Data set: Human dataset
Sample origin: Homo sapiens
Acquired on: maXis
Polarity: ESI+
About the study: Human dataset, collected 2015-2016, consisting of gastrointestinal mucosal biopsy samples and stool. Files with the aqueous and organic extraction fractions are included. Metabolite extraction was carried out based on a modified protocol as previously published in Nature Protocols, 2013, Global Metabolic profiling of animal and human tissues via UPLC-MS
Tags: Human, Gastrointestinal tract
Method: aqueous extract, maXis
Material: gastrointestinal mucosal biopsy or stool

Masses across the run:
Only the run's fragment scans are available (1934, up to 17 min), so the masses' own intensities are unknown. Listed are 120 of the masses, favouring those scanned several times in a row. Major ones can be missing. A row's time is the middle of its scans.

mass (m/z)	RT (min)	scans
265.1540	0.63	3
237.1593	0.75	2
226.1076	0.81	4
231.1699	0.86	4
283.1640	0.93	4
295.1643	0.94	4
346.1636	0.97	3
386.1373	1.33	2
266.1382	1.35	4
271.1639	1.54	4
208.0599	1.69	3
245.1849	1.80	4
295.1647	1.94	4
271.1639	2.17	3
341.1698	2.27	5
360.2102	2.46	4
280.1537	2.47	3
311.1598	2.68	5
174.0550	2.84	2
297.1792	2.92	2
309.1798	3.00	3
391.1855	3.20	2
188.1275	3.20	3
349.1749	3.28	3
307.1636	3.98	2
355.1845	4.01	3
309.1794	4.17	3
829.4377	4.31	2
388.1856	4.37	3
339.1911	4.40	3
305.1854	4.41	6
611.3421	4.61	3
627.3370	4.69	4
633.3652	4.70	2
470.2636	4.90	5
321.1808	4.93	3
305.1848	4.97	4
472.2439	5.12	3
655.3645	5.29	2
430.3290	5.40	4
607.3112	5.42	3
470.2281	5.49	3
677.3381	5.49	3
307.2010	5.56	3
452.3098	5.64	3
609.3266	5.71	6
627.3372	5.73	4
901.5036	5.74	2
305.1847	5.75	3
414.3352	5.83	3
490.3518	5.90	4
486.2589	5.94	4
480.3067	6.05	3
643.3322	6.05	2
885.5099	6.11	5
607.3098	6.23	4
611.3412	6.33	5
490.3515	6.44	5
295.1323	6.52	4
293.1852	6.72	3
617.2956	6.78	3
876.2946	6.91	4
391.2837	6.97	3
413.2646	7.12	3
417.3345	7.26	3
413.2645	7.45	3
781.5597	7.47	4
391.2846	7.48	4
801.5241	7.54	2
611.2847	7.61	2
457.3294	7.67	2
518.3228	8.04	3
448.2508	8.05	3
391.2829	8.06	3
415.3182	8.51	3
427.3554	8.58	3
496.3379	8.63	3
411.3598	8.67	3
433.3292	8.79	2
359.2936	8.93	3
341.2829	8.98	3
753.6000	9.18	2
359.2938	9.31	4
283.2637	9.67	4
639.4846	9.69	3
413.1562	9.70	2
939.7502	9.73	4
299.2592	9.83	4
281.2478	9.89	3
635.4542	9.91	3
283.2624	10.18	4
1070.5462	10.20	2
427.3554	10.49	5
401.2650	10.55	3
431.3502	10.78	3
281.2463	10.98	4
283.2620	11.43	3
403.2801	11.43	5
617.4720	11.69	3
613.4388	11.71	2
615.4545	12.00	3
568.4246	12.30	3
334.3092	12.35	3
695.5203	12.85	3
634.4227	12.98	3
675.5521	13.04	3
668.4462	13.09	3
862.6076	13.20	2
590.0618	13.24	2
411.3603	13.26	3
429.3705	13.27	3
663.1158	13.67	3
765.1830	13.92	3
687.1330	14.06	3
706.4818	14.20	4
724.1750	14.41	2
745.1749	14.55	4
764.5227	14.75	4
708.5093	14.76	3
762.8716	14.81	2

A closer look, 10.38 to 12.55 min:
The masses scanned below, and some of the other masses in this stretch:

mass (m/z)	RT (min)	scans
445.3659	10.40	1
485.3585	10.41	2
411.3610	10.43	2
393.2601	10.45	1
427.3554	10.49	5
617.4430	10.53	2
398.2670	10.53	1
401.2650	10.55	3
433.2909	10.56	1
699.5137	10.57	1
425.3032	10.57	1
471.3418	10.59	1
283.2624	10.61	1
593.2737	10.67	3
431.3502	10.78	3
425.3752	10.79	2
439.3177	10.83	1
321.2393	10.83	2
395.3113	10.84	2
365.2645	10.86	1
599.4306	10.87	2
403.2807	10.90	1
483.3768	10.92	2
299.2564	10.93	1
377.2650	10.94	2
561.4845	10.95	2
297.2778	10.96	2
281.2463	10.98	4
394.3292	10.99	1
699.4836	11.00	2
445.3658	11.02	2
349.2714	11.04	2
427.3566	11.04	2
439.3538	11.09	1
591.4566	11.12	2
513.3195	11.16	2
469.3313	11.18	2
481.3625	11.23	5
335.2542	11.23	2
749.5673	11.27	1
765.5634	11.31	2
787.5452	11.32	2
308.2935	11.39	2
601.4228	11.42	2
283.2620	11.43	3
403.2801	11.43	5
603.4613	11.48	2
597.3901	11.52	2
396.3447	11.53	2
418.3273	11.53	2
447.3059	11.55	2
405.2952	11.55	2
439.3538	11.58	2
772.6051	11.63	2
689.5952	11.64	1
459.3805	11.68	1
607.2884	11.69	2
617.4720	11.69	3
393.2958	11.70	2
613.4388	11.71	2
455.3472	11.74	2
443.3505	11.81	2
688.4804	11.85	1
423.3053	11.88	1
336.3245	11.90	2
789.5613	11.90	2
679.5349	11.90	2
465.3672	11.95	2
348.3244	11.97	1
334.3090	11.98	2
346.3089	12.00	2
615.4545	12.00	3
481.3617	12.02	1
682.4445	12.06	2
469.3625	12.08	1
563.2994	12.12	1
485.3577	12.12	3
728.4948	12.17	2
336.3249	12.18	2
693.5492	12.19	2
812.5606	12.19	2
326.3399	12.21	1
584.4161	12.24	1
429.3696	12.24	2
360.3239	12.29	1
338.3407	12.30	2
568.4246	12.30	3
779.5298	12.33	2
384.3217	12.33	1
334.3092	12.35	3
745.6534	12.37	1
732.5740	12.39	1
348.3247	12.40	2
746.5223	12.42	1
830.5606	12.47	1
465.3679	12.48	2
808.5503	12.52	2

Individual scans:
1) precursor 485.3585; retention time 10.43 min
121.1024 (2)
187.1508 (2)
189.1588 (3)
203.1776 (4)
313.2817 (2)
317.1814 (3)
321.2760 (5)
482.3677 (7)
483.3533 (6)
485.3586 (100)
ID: Unknown.

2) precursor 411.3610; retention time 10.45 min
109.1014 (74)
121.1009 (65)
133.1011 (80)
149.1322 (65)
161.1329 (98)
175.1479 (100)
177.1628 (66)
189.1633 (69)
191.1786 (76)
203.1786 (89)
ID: Ion C29H47O+, likely [M+H]+ of C29H46O; structure open. (p = 0.83). Class: Prenol lipids.
Fragment ions:
203.1786 C15H23+
191.1786 C14H23+
189.1633 C14H21+
177.1628 C13H21+
175.1479 C13H19+
161.1329 C12H17+
149.1322 C11H17+
133.1011 C10H13+
121.1009 C9H13+
109.1014 C8H13+
Chance of each structure for C29H46O [M+H]+:
CC1(C)CCC2CCC3(C)C(=CCC4C5(C)CCC(=O)C(C)(C)C5CCC43C)C2C1: 0.26
CC1CCC2(C)CCC3(C)C(=CCC4C5(C)CCC(=O)C(C)C5CCC43C)C2C1C: 0.03
none of these: 0.71

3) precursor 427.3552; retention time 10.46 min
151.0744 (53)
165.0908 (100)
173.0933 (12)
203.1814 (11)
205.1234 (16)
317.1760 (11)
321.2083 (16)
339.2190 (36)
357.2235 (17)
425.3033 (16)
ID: Ion formula probably C29H47O2+. (p = 0.83). Class: Prenol lipids.
Fragment ions:
165.0908 C10H13O2+
151.0744 C9H11O2+

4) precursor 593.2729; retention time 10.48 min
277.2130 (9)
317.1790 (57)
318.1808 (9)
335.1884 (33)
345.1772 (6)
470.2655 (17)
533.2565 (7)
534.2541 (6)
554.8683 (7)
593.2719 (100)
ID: Unassigned.

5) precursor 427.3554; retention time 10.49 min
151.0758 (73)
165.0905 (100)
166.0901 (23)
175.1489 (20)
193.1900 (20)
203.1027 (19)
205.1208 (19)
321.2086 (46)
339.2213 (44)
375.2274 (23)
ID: Ion formula probably C29H47O2+. Much of the strong signal is not assigned to this ion.

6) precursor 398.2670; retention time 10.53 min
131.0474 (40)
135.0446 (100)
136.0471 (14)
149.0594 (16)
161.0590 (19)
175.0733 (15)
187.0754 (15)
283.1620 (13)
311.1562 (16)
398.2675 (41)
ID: Ion C25H36NO3+, likely [M+H]+ of C25H35NO3; structure open. (p = 0.81). Class: Benzodioxoles.
Fragment ions:
398.2675 C25H36NO3+ (precursor)
187.0754 C12H11O2+
161.0590 C10H9O2+
149.0594 C9H9O2+
135.0446 C8H7O2+
Chance of each structure for C25H35NO3 [M+H]+:
CC(C)CCNC(=O)C=CC=CCCCCCCC=Cc1ccc2c(c1)OCO2: 0.15
CC(C)C(C)NC(=O)C=CC=CCCCCCCC=Cc1ccc2c(c1)OCO2: 0.13
O=C(C=CCCCCCCCCC=Cc1ccc2c(c1)OCO2)N1CCCCC1: 0.05
CC(C)CNC(=O)C=CC=CCCCCCCCC=Cc1ccc2c(c1)OCO2 (in silico): 0.05
none of these: 0.62

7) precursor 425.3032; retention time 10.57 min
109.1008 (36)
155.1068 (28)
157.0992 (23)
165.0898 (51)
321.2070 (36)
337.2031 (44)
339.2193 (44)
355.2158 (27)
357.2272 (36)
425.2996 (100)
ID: By mass alone: 155.1068 C9H15O2+, 109.1008 C8H13+.

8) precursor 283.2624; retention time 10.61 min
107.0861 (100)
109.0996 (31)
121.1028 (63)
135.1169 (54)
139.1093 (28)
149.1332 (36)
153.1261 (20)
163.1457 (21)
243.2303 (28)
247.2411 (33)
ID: Composition C18H35O2+; not identified further. This scan alone may not settle the call.

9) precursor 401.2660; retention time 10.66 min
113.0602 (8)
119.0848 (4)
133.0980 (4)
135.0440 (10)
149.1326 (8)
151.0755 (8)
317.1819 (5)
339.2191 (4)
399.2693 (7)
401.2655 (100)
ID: By mass alone: 149.1326 C11H17+, 119.0848 C9H11+, 113.0602 C6H9O2+.

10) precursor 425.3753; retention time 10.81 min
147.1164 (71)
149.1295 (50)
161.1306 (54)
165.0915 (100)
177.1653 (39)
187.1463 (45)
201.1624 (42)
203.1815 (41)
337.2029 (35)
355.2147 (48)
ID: Composition C30H49O+; not identified further.

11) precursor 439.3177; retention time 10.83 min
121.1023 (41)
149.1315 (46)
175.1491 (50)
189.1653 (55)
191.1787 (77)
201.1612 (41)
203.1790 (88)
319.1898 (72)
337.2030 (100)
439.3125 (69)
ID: Unassigned.

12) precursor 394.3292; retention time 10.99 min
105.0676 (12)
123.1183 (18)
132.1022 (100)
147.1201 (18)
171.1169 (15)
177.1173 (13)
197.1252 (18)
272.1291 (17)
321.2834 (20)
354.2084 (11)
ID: Ion formula probably C24H44NO3+. Much of the strong signal is not assigned to this ion.

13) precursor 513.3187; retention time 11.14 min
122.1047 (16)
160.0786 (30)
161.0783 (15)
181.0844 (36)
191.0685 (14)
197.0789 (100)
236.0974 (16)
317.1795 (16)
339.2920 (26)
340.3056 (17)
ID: Unknown.

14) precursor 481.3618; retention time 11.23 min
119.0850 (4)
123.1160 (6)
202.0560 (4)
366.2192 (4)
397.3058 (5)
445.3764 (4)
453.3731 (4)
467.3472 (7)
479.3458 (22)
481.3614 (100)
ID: By mass alone: 123.1160 C9H15+, 119.0850 C9H11+.

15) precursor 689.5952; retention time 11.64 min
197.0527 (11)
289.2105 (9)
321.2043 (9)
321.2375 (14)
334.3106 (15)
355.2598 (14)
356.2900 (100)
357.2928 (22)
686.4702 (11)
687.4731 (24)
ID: Unknown.

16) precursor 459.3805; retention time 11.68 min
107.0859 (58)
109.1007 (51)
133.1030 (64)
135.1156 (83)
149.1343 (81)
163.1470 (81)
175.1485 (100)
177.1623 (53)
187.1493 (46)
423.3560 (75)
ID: Composition C30H51O3+; not identified further.

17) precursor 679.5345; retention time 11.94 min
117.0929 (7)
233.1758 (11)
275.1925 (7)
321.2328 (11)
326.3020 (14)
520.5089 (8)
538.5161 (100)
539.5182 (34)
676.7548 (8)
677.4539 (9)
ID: Ion formula probably C36H76N2O7P+.

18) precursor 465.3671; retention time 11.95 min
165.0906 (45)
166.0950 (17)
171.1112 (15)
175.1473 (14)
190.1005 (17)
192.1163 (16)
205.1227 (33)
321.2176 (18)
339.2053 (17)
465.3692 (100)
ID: Ranked ion formulas (unconfirmed): C27H49N2O4+ 0.15.

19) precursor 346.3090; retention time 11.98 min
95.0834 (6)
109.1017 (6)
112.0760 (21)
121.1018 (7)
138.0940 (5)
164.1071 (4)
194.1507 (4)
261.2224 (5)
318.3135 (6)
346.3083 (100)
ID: Ion formula probably C23H40NO+.

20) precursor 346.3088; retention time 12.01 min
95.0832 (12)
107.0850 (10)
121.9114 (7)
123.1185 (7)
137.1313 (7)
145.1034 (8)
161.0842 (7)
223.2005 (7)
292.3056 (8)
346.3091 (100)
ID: Ion formula probably C23H40NO+. This scan alone may not settle the call.

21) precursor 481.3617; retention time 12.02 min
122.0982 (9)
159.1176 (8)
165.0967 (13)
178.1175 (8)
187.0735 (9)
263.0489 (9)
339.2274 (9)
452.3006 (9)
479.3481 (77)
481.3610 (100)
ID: Ranked ion formulas (unconfirmed): C27H49N2O5+ 0.17. By mass alone: 159.1176 C12H15+.

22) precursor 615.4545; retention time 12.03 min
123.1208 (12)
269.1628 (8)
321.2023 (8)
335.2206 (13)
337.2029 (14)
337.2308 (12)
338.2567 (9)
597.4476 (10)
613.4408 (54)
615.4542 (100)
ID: Precursor loses H2O to 597.4476.

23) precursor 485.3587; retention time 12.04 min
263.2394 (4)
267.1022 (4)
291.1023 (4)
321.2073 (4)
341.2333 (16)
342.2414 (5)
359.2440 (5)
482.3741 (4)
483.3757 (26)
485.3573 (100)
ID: No confident match or formula.

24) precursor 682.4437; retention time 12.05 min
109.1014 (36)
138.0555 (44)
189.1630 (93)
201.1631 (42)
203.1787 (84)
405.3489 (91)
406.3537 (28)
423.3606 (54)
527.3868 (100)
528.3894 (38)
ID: [M+H]+ of C44H59NO5; a weak lead is 7-Epizucchini factor A, CC1(COC(=O)c2ccccc2)CCC2(C)CCC3(C)C4=C(CCC3(C)C2C1)C1(C)CCC(OC(=O)c2ccc(N)cc2)C(C)(C)C1CC4O or something close to it. (p = 0.51).
Fragment ions:
527.3868 C37H51O2+ (loss of C7H9NO3)
423.3606 C30H47O+
203.1787 C15H23+
201.1631 C15H21+
189.1630 C14H21+
138.0555 C7H8NO2+
109.1014 C8H13+
Chance of each structure for C44H59NO5 [M+H]+:
7-Epizucchini factor A, CC1(COC(=O)c2ccccc2)CCC2(C)CCC3(C)C4=C(CCC3(C)C2C1)C1(C)CCC(OC(=O)c2ccc(N)cc2)C(C)(C)C1CC4O: 0.42
none of these: 0.58

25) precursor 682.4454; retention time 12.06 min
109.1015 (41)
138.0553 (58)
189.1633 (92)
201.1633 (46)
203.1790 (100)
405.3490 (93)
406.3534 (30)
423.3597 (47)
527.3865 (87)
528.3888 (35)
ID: [M+H]+ of C44H59NO5; a weak lead is 7-Epizucchini factor A, CC1(COC(=O)c2ccccc2)CCC2(C)CCC3(C)C4=C(CCC3(C)C2C1)C1(C)CCC(OC(=O)c2ccc(N)cc2)C(C)(C)C1CC4O or something close to it. (p = 0.51).
Fragment ions:
527.3865 C37H51O2+ (loss of C7H9NO3)
423.3597 C30H47O+
203.1790 C15H23+
201.1633 C15H21+
189.1633 C14H21+
138.0553 C7H8NO2+
109.1015 C8H13+
Chance of each structure for C44H59NO5 [M+H]+:
7-Epizucchini factor A, CC1(COC(=O)c2ccccc2)CCC2(C)CCC3(C)C4=C(CCC3(C)C2C1)C1(C)CCC(OC(=O)c2ccc(N)cc2)C(C)(C)C1CC4O: 0.42
none of these: 0.58

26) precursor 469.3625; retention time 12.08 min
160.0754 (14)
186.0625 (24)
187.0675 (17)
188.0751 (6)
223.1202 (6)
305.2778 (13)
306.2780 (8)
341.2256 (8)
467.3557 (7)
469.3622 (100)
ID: Ion formula probably C26H49N2O5+.

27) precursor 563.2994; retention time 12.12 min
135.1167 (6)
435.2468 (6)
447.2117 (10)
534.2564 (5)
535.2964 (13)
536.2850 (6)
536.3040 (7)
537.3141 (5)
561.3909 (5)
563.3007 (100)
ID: By mass alone: 135.1167 C10H15+.

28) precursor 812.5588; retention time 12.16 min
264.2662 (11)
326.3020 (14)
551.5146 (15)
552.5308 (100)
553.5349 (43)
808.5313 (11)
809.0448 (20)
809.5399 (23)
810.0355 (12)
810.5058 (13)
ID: Ion formula probably C41H83NO12P+. This scan alone may not settle the call.

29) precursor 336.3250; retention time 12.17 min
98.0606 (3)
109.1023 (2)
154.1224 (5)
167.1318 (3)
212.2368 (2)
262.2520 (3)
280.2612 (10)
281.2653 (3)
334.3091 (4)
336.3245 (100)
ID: Ion formula probably C22H42NO+. This scan alone may not settle the call.

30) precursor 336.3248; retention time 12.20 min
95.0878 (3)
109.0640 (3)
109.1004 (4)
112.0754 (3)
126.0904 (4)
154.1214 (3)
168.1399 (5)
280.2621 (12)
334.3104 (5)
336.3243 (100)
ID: A weak lead: FA 18:2 amide of isobutylamine, C22H41NO, [M+H]+.

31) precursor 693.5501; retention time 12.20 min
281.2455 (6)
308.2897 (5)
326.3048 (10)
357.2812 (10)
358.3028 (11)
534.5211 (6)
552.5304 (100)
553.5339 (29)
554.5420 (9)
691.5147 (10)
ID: Ion formula probably C37H78N2O7P+. This scan alone may not settle the call.

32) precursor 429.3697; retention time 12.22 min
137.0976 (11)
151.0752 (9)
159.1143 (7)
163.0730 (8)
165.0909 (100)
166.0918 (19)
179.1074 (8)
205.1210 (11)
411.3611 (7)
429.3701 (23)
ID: Ion formula probably C29H49O2+. (p = 0.61).
Fragment ions:
429.3701 C29H49O2+ (precursor)
411.3611 C29H47O+ (loss of H2O)
179.1074 C11H15O2+
165.0909 C10H13O2+
151.0752 C9H11O2+

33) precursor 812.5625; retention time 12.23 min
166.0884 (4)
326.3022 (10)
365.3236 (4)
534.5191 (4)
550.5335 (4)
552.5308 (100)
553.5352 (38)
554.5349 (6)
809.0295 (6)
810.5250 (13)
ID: Ion formula probably C41H83NO12P+. This scan alone may not settle the call.

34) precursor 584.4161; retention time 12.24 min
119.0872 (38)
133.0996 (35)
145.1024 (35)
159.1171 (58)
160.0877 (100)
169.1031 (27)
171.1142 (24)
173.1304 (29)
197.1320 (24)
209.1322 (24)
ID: By mass alone: 159.1171 C12H15+.

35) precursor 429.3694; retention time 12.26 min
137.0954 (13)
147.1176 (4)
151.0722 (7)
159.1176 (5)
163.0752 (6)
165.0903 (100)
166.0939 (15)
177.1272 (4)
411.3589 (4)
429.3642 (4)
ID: Composition C29H49O2+; not identified further. This scan alone may not settle the call. (p = 0.93).
Fragment ions:
177.1272 C12H17O+
165.0903 C10H13O2+
163.0752 C10H11O2+
159.1176 C12H15+
147.1176 C11H15+
137.0954 C9H13O+

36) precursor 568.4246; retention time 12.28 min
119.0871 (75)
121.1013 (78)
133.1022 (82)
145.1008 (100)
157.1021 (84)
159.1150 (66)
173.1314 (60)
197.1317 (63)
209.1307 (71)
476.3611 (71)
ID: By mass alone: 145.1008 C11H13+, 121.1013 C9H13+.

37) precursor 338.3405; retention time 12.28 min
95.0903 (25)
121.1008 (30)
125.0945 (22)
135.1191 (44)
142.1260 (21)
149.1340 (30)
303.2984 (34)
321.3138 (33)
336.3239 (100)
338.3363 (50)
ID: Precursor loses NH3 to 321.3138. By mass alone: 121.1008 C9H13+.

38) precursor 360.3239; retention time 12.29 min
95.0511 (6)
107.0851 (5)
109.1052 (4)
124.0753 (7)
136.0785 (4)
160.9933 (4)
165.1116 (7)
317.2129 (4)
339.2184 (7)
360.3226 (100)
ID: Composition C22H43NNaO+; not identified further. This ion alone may not settle the call.

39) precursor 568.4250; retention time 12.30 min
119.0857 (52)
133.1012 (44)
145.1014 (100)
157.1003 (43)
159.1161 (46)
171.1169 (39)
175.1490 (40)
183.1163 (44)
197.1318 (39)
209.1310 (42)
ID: Ranked ion formulas (unconfirmed): C38H54N3O+ 0.15. By mass alone: 171.1169 C13H15+, 159.1161 C12H15+, 157.1003 C12H13+, 145.1014 C11H13+, 133.1012 C10H13+, 119.0857 C9H11+.

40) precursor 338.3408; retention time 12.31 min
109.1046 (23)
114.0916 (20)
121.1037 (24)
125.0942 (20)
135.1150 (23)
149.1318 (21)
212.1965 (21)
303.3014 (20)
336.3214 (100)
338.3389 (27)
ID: Ion formula probably C22H44NO+. Much of the strong signal is not assigned to this ion.

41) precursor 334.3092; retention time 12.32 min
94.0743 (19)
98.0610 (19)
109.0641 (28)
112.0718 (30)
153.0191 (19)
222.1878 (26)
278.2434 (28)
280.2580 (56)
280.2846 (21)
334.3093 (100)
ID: Ion formula probably C22H40NO+. Much of the strong signal is not assigned to this ion.

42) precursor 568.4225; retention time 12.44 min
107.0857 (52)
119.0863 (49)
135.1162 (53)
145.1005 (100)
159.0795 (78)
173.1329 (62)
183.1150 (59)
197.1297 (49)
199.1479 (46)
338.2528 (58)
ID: By mass alone: 173.1329 C13H17+, 145.1005 C11H13+, 135.1162 C10H15+, 119.0863 C9H11+, 107.0857 C8H11+.

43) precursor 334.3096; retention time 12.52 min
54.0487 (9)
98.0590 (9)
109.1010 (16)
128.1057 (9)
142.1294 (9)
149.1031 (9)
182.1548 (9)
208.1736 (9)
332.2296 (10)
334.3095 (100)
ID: Ion formula probably C22H40NO+.

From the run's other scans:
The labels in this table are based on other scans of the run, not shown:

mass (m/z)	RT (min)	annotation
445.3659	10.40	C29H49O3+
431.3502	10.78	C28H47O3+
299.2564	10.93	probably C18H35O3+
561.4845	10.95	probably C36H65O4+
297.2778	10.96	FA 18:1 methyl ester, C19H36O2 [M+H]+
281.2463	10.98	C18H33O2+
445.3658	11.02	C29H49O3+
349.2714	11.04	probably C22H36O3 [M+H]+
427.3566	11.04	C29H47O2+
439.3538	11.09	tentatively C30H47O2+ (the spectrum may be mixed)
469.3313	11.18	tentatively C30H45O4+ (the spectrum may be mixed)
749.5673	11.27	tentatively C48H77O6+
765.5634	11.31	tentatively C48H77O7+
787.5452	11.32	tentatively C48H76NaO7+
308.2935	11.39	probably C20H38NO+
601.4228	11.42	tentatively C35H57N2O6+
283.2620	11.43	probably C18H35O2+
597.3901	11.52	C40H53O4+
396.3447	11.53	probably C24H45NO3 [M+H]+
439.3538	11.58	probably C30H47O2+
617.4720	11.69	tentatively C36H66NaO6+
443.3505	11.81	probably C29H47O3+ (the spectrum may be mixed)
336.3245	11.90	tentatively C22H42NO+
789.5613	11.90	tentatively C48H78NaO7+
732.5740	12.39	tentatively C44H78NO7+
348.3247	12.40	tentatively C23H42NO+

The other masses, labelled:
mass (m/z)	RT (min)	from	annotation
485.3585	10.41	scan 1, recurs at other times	not assigned (perhaps background, or a peak's tail)
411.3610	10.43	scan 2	probably C29H46O [M+H]+
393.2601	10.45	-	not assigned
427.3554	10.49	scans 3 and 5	tentatively C29H47O2+
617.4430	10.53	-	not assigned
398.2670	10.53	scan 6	probably C25H35NO3 [M+H]+
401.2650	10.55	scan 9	not assigned
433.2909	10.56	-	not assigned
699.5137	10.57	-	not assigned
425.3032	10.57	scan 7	not assigned
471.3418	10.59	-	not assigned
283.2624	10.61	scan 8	probably C18H35O2+
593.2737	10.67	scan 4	not assigned
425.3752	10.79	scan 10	probably C30H49O+
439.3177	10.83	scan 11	not assigned
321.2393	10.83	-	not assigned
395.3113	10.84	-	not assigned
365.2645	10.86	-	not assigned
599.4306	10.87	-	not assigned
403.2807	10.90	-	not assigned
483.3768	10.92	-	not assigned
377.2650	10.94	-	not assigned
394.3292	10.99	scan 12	tentatively C24H44NO3+ (the spectrum may be mixed)
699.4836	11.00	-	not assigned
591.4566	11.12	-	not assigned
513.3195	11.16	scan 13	not assigned
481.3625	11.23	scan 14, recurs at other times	not assigned (perhaps background, or a peak's tail)
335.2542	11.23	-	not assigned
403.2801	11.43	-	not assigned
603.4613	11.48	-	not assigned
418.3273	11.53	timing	probably [M+Na]+ of the molecule that gives 396.3447 (C24H45NO3)
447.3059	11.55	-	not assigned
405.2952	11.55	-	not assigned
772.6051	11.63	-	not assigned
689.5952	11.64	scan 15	not assigned
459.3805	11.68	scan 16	probably C30H51O3+
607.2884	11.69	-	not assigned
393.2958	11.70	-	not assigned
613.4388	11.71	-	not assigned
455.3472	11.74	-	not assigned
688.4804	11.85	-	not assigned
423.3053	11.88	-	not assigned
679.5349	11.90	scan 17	tentatively C36H76N2O7P+
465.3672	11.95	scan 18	not assigned
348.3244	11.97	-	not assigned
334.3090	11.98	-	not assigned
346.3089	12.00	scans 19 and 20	tentatively C23H40NO+
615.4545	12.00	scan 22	not assigned
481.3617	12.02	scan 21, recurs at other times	not assigned (perhaps background, or a peak's tail)
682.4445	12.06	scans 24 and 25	tentatively 7-Epizucchini factor A or an isomer, C44H59NO5 [M+H]+
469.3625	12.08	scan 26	tentatively C26H49N2O5+
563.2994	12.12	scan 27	not assigned
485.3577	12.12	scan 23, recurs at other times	not assigned (perhaps background, or a peak's tail)
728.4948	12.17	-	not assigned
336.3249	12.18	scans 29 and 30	tentatively FA 18:2 amide of isobutylamine, C22H41NO [M+H]+
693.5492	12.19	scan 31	tentatively C37H78N2O7P+
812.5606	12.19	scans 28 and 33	tentatively C41H83NO12P+
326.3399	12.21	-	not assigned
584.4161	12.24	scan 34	not assigned
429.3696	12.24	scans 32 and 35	tentatively C29H49O2+
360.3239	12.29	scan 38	probably C22H43NNaO+
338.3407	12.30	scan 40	tentatively C22H44NO+ (the spectrum may be mixed)
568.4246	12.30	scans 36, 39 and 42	not assigned
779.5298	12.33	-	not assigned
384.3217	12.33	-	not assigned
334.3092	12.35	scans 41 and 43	tentatively C22H40NO+ (the spectrum may be mixed)
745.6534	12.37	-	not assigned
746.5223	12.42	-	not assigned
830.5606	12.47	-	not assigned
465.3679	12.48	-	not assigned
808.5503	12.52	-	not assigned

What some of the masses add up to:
- At 11.53 min, 2 masses probably come from one molecule, C24H45NO3: 396.3447 [M+H]+ and 418.3273 [M+Na]+.